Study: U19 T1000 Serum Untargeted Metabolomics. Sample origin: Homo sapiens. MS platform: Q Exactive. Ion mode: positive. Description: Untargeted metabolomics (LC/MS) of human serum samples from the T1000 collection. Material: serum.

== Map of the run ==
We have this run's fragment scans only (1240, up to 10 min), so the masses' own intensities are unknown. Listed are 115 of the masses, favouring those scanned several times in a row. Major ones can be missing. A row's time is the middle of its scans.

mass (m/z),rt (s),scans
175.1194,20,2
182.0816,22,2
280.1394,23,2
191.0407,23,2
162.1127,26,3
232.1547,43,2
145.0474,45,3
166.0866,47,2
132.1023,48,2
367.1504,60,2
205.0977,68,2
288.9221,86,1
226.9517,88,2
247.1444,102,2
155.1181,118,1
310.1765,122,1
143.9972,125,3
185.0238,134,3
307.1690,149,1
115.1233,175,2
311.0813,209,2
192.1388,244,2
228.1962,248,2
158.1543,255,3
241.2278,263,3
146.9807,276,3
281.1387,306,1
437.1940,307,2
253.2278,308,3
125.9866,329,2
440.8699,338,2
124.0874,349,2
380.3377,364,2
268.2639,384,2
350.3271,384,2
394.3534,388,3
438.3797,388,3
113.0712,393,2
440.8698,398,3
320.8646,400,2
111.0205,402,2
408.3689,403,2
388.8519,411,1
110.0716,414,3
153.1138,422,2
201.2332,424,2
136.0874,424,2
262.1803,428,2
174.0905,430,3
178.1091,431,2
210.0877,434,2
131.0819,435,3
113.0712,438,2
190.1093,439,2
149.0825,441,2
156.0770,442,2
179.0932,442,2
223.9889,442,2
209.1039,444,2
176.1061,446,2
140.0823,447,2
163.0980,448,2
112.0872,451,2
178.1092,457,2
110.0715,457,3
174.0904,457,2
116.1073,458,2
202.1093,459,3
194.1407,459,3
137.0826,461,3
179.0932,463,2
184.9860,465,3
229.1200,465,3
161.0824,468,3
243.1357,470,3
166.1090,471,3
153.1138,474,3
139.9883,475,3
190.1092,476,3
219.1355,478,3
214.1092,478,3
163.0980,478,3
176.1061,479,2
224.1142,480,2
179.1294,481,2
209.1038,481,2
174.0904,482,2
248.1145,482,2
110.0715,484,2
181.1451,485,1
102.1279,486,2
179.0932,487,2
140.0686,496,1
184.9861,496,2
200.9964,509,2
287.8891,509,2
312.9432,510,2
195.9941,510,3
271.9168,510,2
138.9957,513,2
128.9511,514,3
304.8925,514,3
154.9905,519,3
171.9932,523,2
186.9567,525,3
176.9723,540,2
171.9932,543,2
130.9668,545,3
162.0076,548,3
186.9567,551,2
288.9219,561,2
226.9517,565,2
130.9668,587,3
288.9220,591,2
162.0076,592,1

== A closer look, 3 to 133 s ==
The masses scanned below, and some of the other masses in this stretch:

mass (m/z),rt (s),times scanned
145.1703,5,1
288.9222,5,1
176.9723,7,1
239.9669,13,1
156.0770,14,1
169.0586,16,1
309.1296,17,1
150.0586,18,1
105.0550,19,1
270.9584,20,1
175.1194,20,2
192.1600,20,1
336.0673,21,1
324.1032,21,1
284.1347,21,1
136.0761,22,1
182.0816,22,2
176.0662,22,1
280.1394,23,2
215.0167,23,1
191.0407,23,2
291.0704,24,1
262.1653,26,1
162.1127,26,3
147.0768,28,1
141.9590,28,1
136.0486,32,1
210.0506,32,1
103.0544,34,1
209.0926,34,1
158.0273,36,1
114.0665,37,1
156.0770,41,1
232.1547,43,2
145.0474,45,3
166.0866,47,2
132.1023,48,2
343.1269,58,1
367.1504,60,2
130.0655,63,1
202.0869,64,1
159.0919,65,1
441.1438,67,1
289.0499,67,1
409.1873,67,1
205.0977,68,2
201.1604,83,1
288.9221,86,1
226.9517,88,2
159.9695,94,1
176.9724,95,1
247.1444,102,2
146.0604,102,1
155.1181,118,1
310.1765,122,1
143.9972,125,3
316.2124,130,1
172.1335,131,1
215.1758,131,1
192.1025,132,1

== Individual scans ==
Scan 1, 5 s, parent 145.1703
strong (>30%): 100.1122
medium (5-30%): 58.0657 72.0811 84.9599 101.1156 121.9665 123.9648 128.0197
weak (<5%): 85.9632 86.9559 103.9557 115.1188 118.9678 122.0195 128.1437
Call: Likely formula C8H20N2 ([M+H]+, ion C8H21N2+). Estimated probability 0.91. Class: Organonitrogen compounds.
Peaks: 58.0657: C3H8N+ | 72.0811: C4H10N+ | 100.1122: C6H14N+ | 128.1437: C8H18N+
Chance of each structure for C8H20N2 [M+H]+: 32% N,N'-diethylbutane-1,4-diamine, CCNCCCCNCC | 68% not listed

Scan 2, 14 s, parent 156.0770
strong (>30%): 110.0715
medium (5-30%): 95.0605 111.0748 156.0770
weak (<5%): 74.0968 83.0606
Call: C6H9N3O2, seen as [M+H]+; assigned to histidine, NC(Cc1c[nH]cn1)C(=O)O. Estimated probability 0.91. Class: Carboxylic acids and derivatives.
Peaks: 95.0605: C5H7N2+ | 110.0715: C5H8N3+ histidine immonium | 156.0770: C6H10N3O2+ (precursor)
Chance of each structure for C6H9N3O2 [M+H]+: 91% histidine, NC(Cc1c[nH]cn1)C(=O)O | 9% not listed

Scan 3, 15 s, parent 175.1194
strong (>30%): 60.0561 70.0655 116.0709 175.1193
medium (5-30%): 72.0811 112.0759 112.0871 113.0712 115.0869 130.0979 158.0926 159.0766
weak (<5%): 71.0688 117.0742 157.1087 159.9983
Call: Level 2: Arginine | C6H14N4O2 | [M+H]+ | N=C(N)NCCCC(N)C(=O)O. Belongs to Organic acids and derivatives > Carboxylic acids and derivatives.
Peaks: 70.0655: C4H8N+ | 72.0811: C4H10N+ | 112.0871: C5H10N3+ | 113.0712: C5H9N2O+ | 115.0869: C5H11N2O+ | 116.0709: C5H10NO2+ | 130.0979: C5H12N3O+ | 157.1087: C6H13N4O+ | 158.0926: C6H12N3O2+ | 175.1193: C6H15N4O2+ (precursor)

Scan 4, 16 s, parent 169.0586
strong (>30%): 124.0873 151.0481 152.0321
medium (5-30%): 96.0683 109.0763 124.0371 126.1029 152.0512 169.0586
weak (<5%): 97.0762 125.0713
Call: C5H10N2O3, seen as [M+Na]+; assigned to Glutamine, NC(=O)CCC(N)C(=O)O. Estimated probability 0.94. Class: Carboxylic acids and derivatives.
Peaks: 124.0371: C4H7NNaO2+ | 151.0481: C5H8N2NaO2+ | 152.0321: C5H7NNaO3+ | 169.0586: C5H10N2NaO3+ (precursor)
Chance of each structure for C5H10N2O3 [M+Na]+: 94% Glutamine, NC(=O)CCC(N)C(=O)O | 6% not listed

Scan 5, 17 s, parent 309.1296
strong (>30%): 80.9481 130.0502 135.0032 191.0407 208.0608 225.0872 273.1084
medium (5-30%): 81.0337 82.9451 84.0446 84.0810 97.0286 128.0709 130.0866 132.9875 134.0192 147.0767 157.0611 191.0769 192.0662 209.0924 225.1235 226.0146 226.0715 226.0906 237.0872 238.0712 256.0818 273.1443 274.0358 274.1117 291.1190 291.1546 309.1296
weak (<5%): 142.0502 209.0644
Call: Likely formula C11H20N2O8 ([M+H]+, ion C11H21N2O8+). Estimated probability 0.96.
Peaks: 81.0337: C5H5O+ | 84.0446: C4H6NO+ | 84.0810: C5H10N+ | 97.0286: C5H5O2+ | 128.0709: C6H10NO2+ | 130.0502: C5H8NO3+ | 130.0866: C6H12NO2+ | 132.9875: C2HN2O5+ | 135.0032: C2H3N2O5+ | 142.0502: C6H8NO3+ | 147.0767: C5H11N2O3+ | 157.0611: C6H9N2O3+ | 192.0662: C10H10NO3+ | 208.0608: C10H10NO4+ | 209.0924: C10H13N2O3+ | 225.0872: C10H13N2O4+ | 226.0715: C10H12NO5+ | 237.0872: C11H13N2O4+ | 238.0712: C11H12NO5+ | 256.0818: C11H14NO6+ | 273.1084: C11H17N2O6+ | 291.1190: C11H19N2O7+ | 309.1296: C11H21N2O8+ (precursor)
Chance of each structure for C11H20N2O8 [M+H]+: 23% NC(=O)CCC(NCC(=O)C(O)C(O)C(O)CO)C(=O)O | 77% not listed

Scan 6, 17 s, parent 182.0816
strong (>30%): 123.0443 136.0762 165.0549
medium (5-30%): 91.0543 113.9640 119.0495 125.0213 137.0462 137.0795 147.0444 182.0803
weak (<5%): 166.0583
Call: Putatively Tyrosine (C9H11NO3, [M+H]+): NC(Cc1ccc(O)cc1)C(=O)O. (Carboxylic acids and derivatives).
Peaks: 91.0543: C7H7+ | 119.0495: C8H7O+ | 123.0443: C7H7O2+ | 136.0762: C8H10NO+ | 147.0444: C9H7O2+ | 165.0549: C9H9O3+ | 182.0803: C9H12NO3+ (precursor)

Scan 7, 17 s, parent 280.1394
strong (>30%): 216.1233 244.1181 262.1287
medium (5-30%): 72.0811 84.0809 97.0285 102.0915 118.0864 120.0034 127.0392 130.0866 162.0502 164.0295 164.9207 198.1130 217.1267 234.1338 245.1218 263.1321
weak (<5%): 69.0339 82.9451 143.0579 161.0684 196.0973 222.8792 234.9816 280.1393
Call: Likely formula C11H21NO7 ([M+H]+, ion C11H22NO7+). Estimated probability 0.98. Class: Carboxylic acids and derivatives.
Peaks: 72.0811: C4H10N+ | 84.0809: C5H10N+ | 97.0285: C5H5O2+ | 102.0915: C5H12NO+ | 118.0864: C5H12NO2+ | 127.0392: C6H7O3+ | 130.0866: C6H12NO2+ | 196.0973: C10H14NO3+ | 198.1130: C10H16NO3+ | 216.1233: C10H18NO4+ | 234.1338: C10H20NO5+ | 244.1181: C11H18NO5+ | 262.1287: C11H20NO6+ | 280.1393: C11H22NO7+ (precursor)
Chance of each structure for C11H21NO7 [M+H]+: 15% N-(1-Deoxy-1-fructosyl)valine, CC(C)C(NCC1(O)OC(CO)C(O)C1O)C(=O)O | 8% CC(C)C(NCC(=O)C(O)C(O)C(O)CO)C(=O)O | 7% N-(1-deoxy-fructopyranos-1-yl)-valine betaine, CC(C)C(NCC1(O)OCC(O)C(O)C1O)C(=O)O | 70% not listed

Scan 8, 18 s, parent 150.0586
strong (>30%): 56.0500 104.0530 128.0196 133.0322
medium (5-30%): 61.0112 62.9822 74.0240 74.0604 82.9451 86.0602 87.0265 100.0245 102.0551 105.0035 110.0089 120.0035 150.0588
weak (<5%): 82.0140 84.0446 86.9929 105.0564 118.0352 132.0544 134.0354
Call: Level 3: C5H11NO2S | [M+H]+ | Methionine or isomer | CSCCC(N)C(=O)O. Belongs to Carboxylic acids and derivatives.
Peaks: 56.0500: C3H6N+ | 61.0112: C2H5S+ | 74.0240: C2H4NO2+ | 74.0604: C3H8NO+ | 84.0446: C4H6NO+ | 87.0265: C4H7S+ | 102.0551: C4H8NO2+ | 104.0530: C4H10NS+ | 133.0322: C5H9O2S+ | 150.0588: C5H12NO2S+ (precursor)

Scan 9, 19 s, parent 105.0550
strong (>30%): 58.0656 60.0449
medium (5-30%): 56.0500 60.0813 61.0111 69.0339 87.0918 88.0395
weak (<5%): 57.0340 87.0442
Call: Likely formula C4H8O3 ([M+H]+, ion C4H9O3+). Some main peaks are unassigned, so the spectrum may be mixed.

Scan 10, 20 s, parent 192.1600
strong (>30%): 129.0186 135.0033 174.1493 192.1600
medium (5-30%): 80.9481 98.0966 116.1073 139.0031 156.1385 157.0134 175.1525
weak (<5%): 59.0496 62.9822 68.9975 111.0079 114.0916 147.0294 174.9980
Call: Tentatively Triisopropanolamine, CC(O)CN(CC(C)O)CC(C)O (C9H21NO3, [M+H]+).

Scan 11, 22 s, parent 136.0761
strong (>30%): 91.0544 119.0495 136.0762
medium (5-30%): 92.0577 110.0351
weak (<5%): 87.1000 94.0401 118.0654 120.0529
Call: The ion is C8H10NO+. May be an in-source fragment. Estimated probability 1.00.
Peaks: 91.0544: C7H7+ | 119.0495: C8H7O+ | 136.0762: C8H10NO+ (precursor)

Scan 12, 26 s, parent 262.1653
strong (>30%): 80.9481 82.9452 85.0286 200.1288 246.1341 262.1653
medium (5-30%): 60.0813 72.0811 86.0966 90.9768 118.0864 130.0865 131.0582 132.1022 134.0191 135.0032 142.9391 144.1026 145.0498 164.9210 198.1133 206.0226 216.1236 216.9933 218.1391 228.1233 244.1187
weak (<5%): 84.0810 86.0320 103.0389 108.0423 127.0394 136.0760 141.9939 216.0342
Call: [M+H]+ of CAR 5:0;O, C12H23NO5 (rule-based lipid annotation).
Peaks: 60.0813: C3H10N+ | 72.0811: C4H10N+ | 84.0810: C5H10N+ | 85.0286: C4H5O2+ | 86.0966: C5H12N+ | 103.0389: C4H7O3+ | 118.0864: C5H12NO2+ | 130.0865: C6H12NO2+ | 132.1022: C6H14NO2+ | 136.0760: C8H10NO+ | 144.1026: C7H14NO2+ | 145.0498: C6H9O4+ | 198.1133: C10H16NO3+ | 200.1288: C10H18NO3+ | 216.1236: C10H18NO4+ | 218.1391: C10H20NO4+ | 228.1233: C11H18NO4+ | 246.1341: C11H20NO5+ | 262.1653: C12H24NO5+ (precursor)

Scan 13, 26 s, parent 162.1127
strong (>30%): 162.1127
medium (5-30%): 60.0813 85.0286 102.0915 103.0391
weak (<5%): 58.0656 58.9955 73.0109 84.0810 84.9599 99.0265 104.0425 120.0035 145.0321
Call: The ion is C7H16NO3+. Estimated probability 1.00.
Peaks: 58.0656: C3H8N+ | 60.0813: C3H10N+ | 85.0286: C4H5O2+ | 102.0915: C5H12NO+ | 103.0391: C4H7O3+ | 162.1127: C7H16NO3+ (precursor)

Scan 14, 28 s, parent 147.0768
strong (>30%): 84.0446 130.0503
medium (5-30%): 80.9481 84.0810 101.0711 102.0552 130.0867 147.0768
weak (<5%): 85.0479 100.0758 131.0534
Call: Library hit: Glutamine; C5H10N2O3; [M+H]+; N=C(O)CCC(N)C(=O)O. Belongs to Organic acids and derivatives > Carboxylic acids and derivatives.
Peaks: 84.0446: C4H6NO+ | 101.0711: C4H9N2O+ | 102.0552: C4H8NO2+ | 130.0503: C5H8NO3+ | 147.0768: C5H11N2O3+ (precursor)

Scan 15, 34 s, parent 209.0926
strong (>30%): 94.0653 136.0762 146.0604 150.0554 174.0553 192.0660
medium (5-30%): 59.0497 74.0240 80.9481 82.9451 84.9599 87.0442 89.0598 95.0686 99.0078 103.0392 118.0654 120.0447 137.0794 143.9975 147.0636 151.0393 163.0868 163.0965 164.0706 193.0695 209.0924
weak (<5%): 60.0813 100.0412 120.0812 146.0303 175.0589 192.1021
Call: C10H12N2O3, [M+H]+: Kynurenine or an isomer (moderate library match). Nc1ccccc1C(=O)CC(N)C(=O)O. Belongs to Organic oxygen compounds > Organooxygen compounds.
Peaks: 74.0240: C2H4NO2+ | 94.0653: C6H8N+ | 99.0078: C4H3O3+ | 118.0654: C8H8N+ | 120.0447: C7H6NO+ | 136.0762: C8H10NO+ | 146.0604: C9H8NO+ | 150.0554: C8H8NO2+ | 163.0868: C9H11N2O+ | 164.0706: C9H10NO2+ | 174.0553: C10H8NO2+ | 192.0660: C10H10NO3+ | 209.0924: C10H13N2O3+ (precursor)

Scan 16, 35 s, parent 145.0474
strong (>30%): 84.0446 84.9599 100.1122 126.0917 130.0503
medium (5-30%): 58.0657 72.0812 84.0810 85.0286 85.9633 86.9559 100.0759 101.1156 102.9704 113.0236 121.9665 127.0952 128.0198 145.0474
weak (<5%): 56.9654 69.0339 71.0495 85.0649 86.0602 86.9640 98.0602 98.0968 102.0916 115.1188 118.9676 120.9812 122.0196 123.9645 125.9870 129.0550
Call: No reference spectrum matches. No confident formula. Neutral losses: NH3 to 128.0198.

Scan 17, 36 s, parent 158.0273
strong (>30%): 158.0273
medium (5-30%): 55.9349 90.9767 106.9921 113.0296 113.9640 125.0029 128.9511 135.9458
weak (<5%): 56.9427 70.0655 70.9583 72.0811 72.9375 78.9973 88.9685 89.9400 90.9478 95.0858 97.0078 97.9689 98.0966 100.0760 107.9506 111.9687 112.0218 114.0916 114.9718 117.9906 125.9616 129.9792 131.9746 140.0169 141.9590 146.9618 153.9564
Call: Likely inorganic or metal-containing ion. Estimated probability 0.80.

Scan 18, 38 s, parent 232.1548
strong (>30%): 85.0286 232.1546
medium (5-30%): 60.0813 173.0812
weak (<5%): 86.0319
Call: C11H21NO4, seen as [M+H]+: CAR 4:0. (acylcarnitine).
Peaks: 60.0813: C3H10N+ | 85.0286: C4H5O2+ | 173.0812: C8H13O4+ | 232.1546: C11H22NO4+ (precursor)

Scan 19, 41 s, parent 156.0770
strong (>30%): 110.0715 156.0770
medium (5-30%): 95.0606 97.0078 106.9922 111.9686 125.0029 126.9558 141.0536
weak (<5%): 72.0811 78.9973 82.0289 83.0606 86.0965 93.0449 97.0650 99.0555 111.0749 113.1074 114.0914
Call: C6H9N3O2, seen as [M+H]+; assigned to histidine, NC(Cc1c[nH]cn1)C(=O)O. Estimated probability 0.92. Class: Carboxylic acids and derivatives.
Peaks: 72.0811: C4H10N+ | 83.0606: C4H7N2+ | 95.0606: C5H7N2+ | 110.0715: C5H8N3+ histidine immonium | 156.0770: C6H10N3O2+ (precursor)
Chance of each structure for C6H9N3O2 [M+H]+: 92% histidine, NC(Cc1c[nH]cn1)C(=O)O | 8% not listed

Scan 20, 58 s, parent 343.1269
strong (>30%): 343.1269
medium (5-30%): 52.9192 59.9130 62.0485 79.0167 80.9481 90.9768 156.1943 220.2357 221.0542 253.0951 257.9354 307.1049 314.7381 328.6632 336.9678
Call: Best ion formula, uncertain: C16H20N2NaO5+. This scan alone may not settle the call.

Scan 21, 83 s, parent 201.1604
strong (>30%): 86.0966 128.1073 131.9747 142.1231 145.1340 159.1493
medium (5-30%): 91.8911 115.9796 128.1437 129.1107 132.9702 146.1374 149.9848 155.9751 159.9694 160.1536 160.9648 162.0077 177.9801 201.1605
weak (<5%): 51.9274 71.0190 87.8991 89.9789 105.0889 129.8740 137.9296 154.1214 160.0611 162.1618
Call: Best ion formula, uncertain: C10H21N2O2+. The call may need more than this one scan. Estimated probability 0.79.
Peaks: 86.0966: C5H12N+ | 128.1073: C7H14NO+ | 128.1437: C8H18N+ | 142.1231: C8H16NO+ | 145.1340: C7H17N2O+ | 159.1493: C8H19N2O+ | 201.1605: C10H21N2O2+ (precursor)
Chance of each structure for C10H20N2O2 [M+H]+: 11% CCC(=O)NCCCCCNC(C)=O (in silico) | 89% not listed

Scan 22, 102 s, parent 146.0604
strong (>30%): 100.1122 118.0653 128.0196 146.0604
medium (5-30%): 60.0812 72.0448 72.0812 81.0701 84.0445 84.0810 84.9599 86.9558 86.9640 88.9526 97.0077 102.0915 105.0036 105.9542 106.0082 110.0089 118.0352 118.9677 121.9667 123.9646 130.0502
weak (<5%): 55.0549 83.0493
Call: Best ion formula, uncertain: C9H8NO+. Some main peaks are unassigned, so the spectrum may be mixed.

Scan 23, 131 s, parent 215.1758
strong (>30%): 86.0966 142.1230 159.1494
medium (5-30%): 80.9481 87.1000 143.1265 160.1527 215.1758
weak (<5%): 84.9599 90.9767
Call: Likely N-[5-(propanoylamino)pentyl]propanamide, CCC(=O)NCCCCCNC(=O)CC (C11H22N2O2, [M+H]+). Estimated probability 0.73. Class: Carboxylic acids and derivatives.
Peaks: 86.0966: C5H12N+ | 142.1230: C8H16NO+ | 159.1494: C8H19N2O+ | 215.1758: C11H23N2O2+ (precursor)
Chance of each structure for C11H22N2O2 [M+H]+: 73% N-[5-(propanoylamino)pentyl]propanamide, CCC(=O)NCCCCCNC(=O)CC | 27% not listed

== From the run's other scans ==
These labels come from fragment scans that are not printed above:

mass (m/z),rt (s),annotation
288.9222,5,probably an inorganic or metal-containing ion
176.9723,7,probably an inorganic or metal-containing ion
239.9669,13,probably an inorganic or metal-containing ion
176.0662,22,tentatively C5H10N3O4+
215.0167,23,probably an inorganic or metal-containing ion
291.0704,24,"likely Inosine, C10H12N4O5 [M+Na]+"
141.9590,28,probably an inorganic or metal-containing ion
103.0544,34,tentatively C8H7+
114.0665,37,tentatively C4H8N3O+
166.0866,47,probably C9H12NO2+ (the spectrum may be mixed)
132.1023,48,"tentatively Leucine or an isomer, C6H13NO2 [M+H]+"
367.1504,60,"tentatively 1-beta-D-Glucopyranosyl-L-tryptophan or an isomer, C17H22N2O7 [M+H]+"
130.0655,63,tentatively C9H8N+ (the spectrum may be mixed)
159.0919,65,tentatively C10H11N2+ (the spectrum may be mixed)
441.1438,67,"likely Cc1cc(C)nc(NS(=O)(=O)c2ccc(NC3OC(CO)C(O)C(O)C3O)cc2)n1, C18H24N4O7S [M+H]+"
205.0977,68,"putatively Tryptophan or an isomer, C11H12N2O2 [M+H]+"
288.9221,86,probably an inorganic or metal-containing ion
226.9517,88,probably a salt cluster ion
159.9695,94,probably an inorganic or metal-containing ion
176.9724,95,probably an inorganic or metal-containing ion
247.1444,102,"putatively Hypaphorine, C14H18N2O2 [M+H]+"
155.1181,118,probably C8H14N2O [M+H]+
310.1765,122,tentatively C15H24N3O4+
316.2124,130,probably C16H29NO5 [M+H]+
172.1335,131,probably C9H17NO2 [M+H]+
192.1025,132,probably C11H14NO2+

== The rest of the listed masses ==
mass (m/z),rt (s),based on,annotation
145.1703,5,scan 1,probably C8H20N2 [M+H]+
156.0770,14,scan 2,"histidine, C6H9N3O2 [M+H]+"
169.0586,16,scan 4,"Glutamine, C5H10N2O3 [M+Na]+"
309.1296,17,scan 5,probably C11H20N2O8 [M+H]+
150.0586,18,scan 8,"tentatively Methionine or an isomer, C5H11NO2S [M+H]+"
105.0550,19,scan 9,probably C4H8O3 [M+H]+ (the spectrum may be mixed)
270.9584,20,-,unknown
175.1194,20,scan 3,"putatively Arginine, C6H14N4O2 [M+H]+"
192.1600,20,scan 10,"tentatively Triisopropanolamine, C9H21NO3 [M+H]+, usually a lab contaminant"
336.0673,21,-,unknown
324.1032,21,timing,probably [M+2Na-H]+ of the molecule that gives 280.1394 (C11H21NO7)
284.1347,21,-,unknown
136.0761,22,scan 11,C8H10NO+
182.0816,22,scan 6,"putatively Tyrosine, C9H11NO3 [M+H]+"
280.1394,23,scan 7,probably C11H21NO7 [M+H]+
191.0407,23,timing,probably [M+2Na-H]+ of the molecule that gives 147.0768 (putatively Glutamine)
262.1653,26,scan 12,"CAR 5:0;O, C12H23NO5 [M+H]+"
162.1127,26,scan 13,C7H16NO3+
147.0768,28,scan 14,"putatively Glutamine, C5H10N2O3 [M+H]+"
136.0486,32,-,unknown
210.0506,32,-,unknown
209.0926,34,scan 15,"tentatively Kynurenine or an isomer, C10H12N2O3 [M+H]+"
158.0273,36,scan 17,probably an inorganic or metal-containing ion
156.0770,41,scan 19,"histidine, C6H9N3O2 [M+H]+"
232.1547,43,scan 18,"putatively CAR 4:0, C11H21NO4 [M+H]+"
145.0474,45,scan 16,unknown
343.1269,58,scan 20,tentatively C16H20N2NaO5+
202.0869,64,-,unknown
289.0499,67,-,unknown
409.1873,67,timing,probably [2M+H]+ of the molecule that gives 205.0977 (putatively Tryptophan or an isomer)
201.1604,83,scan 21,tentatively C10H21N2O2+
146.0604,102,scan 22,tentatively C9H8NO+ (the spectrum may be mixed)
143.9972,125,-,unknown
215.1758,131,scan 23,"likely N-[5-(propanoylamino)pentyl]propanamide, C11H22N2O2 [M+H]+, usually a lab contaminant"

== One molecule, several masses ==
- At 23 s, 2 masses probably come from one molecule, C11H21NO7: 280.1394 [M+H]+ and 324.1032 [M+2Na-H]+.
- At 28 s, 2 masses probably come from one molecule, putatively Glutamine (C5H10N2O3): 147.0768 [M+H]+ and 191.0407 [M+2Na-H]+.
- At 68 s, 2 masses probably come from one molecule, putatively Tryptophan or an isomer (C11H12N2O2): 205.0977 [M+H]+ and 409.1873 [2M+H]+.